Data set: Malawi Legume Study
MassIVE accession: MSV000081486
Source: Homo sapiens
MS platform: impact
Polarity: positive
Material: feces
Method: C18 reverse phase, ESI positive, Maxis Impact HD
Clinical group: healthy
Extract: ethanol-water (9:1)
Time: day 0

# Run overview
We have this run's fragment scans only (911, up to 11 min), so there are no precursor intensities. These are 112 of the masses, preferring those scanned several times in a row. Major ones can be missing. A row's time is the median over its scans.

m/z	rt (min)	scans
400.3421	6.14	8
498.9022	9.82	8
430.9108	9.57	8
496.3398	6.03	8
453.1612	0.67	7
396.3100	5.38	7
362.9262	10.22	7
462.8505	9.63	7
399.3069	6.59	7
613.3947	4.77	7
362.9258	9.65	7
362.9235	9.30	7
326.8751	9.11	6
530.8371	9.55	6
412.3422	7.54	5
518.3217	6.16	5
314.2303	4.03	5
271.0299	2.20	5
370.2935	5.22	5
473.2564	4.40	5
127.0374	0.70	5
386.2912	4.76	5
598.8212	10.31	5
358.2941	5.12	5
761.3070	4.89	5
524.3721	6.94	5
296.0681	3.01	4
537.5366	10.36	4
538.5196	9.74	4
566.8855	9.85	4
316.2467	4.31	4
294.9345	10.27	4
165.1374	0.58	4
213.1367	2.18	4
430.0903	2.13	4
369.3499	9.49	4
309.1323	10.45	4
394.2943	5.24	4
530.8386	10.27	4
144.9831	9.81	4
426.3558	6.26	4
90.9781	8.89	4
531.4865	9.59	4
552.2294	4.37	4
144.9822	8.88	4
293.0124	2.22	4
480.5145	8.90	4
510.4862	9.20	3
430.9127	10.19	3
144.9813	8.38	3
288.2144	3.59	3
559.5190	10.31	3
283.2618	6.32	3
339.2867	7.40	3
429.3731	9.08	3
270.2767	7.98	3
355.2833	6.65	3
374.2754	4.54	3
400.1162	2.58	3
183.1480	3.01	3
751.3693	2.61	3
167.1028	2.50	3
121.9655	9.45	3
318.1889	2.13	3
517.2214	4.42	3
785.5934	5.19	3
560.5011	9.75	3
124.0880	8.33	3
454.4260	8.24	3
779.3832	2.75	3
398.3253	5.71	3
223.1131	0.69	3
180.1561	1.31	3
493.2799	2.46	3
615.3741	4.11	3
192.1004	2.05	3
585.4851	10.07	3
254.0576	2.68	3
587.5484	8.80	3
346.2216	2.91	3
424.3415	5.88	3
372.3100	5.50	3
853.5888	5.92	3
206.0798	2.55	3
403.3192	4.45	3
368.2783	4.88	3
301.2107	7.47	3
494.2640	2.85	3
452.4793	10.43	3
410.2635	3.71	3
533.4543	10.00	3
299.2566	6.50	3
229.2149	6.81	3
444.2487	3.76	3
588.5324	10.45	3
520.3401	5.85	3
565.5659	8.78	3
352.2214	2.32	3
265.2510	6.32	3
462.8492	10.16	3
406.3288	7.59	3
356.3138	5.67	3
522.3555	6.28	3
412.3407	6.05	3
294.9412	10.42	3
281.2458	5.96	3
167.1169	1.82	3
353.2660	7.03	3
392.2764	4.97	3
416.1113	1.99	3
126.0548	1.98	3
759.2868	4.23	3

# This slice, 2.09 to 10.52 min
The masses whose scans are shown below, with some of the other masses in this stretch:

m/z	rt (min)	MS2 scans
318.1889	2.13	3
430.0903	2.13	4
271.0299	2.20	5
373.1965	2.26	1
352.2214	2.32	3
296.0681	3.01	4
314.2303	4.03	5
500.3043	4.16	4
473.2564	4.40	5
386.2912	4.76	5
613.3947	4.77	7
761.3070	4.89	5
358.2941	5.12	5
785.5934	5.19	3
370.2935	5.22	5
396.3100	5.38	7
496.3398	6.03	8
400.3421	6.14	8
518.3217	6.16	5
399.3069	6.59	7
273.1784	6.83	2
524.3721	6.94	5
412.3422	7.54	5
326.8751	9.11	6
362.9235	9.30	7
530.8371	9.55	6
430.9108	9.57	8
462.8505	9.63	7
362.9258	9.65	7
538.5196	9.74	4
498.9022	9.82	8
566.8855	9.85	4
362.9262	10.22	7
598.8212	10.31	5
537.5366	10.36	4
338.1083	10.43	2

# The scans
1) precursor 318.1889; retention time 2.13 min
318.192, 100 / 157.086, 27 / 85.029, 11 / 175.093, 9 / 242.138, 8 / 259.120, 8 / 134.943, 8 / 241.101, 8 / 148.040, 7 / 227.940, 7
Composition C15H28NO6+; not identified further. A better scan would help confirm this.

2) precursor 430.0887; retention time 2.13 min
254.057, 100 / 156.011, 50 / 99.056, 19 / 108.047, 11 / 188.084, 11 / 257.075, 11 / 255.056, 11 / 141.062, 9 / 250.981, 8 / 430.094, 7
[M+H]+ of C16H19N3O9S; best candidate, uncertain: Cc1cc(N(C2OC(C(=O)O)C(O)C(O)C2O)S(=O)(=O)c2ccc(N)cc2)no1. A better scan would help confirm this. (p = 0.64).
Possible structures for C16H19N3O9S [M+H]+ (probability): Cc1cc(N(C2OC(C(=O)O)C(O)C(O)C2O)S(=O)(=O)c2ccc(N)cc2)no1 64%; Cc1cc(N(C(=O)C2OC(O)C(O)C(O)C2O)S(=O)(=O)c2ccc(N)cc2)no1 3%; not listed 33%
Annotated peaks: m/z 99.056 C4H7N2O+; m/z 108.047 C3H10NOS+; m/z 156.011 C6H6NO2S+; m/z 188.084 C7H14N3OS+; m/z 254.057 C13H8N3O3+; m/z 257.075 C14H13N2OS+; m/z 430.094 C16H20N3O9S+ precursor

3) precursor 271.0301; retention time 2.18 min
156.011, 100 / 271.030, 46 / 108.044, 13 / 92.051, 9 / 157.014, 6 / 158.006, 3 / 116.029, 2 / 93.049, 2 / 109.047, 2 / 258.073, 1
Level 2: sulfamethizole | C9H10N4O2S2 | [M+H]+ | Cc1nnc(NS(=O)(=O)c2ccc(N)cc2)s1.
Annotated peaks: m/z 108.044 C6H6NO+; m/z 156.011 C6H6NO2S+ from *S(=O)(=O)c1ccc(N)cc1; m/z 271.030 C9H11N4O2S2+ precursor

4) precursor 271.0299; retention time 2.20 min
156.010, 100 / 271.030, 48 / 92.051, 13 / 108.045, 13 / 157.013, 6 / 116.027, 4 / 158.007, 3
C9H10N4O2S2, seen as [M+H]+. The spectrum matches sulfamethizole, Cc1nnc(NS(=O)(=O)c2ccc(N)cc2)s1 (MSI level 2).
Annotated peaks: m/z 92.051 C6H6N+ from *c1ccc(N)cc1; m/z 108.045 C6H6NO+; m/z 116.027 C3H6N3S+; m/z 271.030 C9H11N4O2S2+ precursor

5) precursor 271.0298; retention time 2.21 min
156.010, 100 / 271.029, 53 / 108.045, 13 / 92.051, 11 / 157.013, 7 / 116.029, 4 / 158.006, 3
Neutral formula C9H10N4O2S2 ([M+H]+); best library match sulfamethizole, SMILES c1(NS(=O)(=O)c2ccc(N)cc2)nnc(C)s1.
Annotated peaks: m/z 92.051 C6H6N+ from *c1ccc(N)cc1; m/z 108.045 C6H6NO+; m/z 271.029 C9H11N4O2S2+ precursor

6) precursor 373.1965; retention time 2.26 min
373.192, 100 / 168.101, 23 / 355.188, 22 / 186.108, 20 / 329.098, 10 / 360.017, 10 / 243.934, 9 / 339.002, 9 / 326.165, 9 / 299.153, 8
No confident formula. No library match.

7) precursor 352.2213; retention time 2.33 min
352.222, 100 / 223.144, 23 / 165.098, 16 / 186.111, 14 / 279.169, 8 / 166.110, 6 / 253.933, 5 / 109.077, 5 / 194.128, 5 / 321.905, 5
Ion C16H31N3NaO4+, likely [M+Na]+ of C16H31N3O4; structure open. Another ion of the same compound would help confirm this. (p = 0.73).
Annotated peaks: m/z 109.077 C6H9N2+; m/z 186.111 C7H17NNaO3+; m/z 194.128 C10H16N3O+; m/z 223.144 C12H19N2O2+; m/z 352.222 C16H31N3NaO4+ precursor

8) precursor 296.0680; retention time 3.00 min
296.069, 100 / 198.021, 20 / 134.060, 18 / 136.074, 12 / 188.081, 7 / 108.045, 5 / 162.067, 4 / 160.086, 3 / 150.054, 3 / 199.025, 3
Neutral formula C12H13N3O4S ([M+H]+); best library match Acetyl-sulfamethoxazole, SMILES CC(=O)Nc1ccc(S(=O)(=O)Nc2cc(C)on2)cc1. Stereochemistry is not determined.
Annotated peaks: m/z 108.045 C6H6NO+; m/z 134.060 C8H8NO+ from *c1ccc(NC(C)=O)cc1; m/z 150.054 C8H8NO2+; m/z 160.086 C9H10N3+; m/z 162.067 C8H8N3O+; m/z 188.081 C10H10N3O+; m/z 198.021 C8H8NO3S+ from *S(=O)(=O)c1ccc(NC(C)=O)cc1; m/z 296.069 C12H14N3O4S+ precursor

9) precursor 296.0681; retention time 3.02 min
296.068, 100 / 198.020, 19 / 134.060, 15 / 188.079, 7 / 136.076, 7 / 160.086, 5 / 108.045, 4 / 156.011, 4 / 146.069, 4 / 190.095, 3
Neutral formula C12H13N3O4S ([M+H]+); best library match Acetyl-sulfamethoxazole, SMILES CC(=O)Nc1ccc(S(=O)(=O)Nc2cc(C)on2)cc1.
Annotated peaks: m/z 108.045 C6H6NO+; m/z 134.060 C8H8NO+ from *c1ccc(NC(C)=O)cc1; m/z 136.076 C8H10NO+ from *c1ccc(NC(C)=O)cc1; m/z 156.011 C6H6NO2S+; m/z 160.086 C9H10N3+; m/z 296.068 C12H14N3O4S+ precursor

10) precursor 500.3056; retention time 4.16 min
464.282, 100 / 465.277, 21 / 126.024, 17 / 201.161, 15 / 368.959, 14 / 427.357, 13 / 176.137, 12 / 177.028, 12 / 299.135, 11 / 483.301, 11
Composition C26H46NO6S+; not identified further. (p = 0.96). Class: Steroids and steroid derivatives.
Annotated peaks: m/z 464.282 C26H42NO4S+ (loss of 2 H2O)

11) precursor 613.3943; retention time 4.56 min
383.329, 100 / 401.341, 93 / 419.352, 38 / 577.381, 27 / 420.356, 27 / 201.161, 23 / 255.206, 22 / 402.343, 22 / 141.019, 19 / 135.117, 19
Composition C33H57O10+; not identified further. (p = 0.98).
Annotated peaks: m/z 135.117 C10H15+; m/z 141.019 C6H5O4+; m/z 383.329 C27H43O+; m/z 401.341 C27H45O2+; m/z 419.352 C27H47O3+

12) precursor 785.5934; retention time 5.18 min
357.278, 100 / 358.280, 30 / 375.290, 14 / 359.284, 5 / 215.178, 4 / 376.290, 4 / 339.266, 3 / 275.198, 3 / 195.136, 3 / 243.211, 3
Composition C48H81O8+; not identified further. (p = 1.00).
Annotated peaks: m/z 215.178 C16H23+; m/z 357.278 C24H37O2+; m/z 375.290 C24H39O3+

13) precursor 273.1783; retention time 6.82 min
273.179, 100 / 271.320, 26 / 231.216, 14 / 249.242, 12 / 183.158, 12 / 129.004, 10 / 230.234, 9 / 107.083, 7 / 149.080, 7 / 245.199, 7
No confident formula. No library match.

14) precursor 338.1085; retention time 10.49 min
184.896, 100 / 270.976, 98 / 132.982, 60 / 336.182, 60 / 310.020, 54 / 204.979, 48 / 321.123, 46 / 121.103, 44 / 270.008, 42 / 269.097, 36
Tentative composition C18H18NaO5+. What was isolated is the M+1 isotope of that ion.

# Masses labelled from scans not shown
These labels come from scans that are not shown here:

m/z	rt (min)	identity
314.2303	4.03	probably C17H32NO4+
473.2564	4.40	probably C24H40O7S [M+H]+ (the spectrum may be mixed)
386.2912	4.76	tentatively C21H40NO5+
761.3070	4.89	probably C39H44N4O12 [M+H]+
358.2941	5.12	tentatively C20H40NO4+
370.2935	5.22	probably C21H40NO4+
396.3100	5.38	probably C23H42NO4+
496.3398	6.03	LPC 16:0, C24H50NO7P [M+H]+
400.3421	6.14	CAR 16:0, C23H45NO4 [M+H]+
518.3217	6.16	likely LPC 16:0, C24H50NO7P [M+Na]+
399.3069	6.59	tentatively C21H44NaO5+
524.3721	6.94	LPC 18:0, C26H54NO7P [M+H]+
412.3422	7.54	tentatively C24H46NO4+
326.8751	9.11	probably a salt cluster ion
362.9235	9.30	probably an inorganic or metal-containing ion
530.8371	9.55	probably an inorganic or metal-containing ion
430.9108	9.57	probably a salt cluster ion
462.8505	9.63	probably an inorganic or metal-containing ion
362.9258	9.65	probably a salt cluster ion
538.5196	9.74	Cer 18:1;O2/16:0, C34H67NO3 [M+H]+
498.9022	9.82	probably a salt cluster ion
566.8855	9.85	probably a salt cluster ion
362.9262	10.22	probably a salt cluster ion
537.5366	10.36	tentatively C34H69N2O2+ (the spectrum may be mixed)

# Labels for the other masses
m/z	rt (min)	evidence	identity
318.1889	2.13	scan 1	probably C15H28NO6+
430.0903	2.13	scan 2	tentatively Cc1cc(N(C2OC(C(=O)O)C(O)C(O)C2O)S(=O)(=O)c2ccc(N)cc2)no1, C16H19N3O9S [M+H]+
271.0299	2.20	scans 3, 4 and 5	putatively sulfamethizole, C9H10N4O2S2 [M+H]+, often an added standard
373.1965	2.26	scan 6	no label
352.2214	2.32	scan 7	probably C16H31N3O4 [M+Na]+
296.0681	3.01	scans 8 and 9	putatively Acetyl-sulfamethoxazole, C12H13N3O4S [M+H]+
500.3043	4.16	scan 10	C26H46NO6S+
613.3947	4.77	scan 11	C33H57O10+
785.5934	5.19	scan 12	C48H81O8+
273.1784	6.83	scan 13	no label
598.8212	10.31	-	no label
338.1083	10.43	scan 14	perhaps an isotope peak of C18H18NaO5+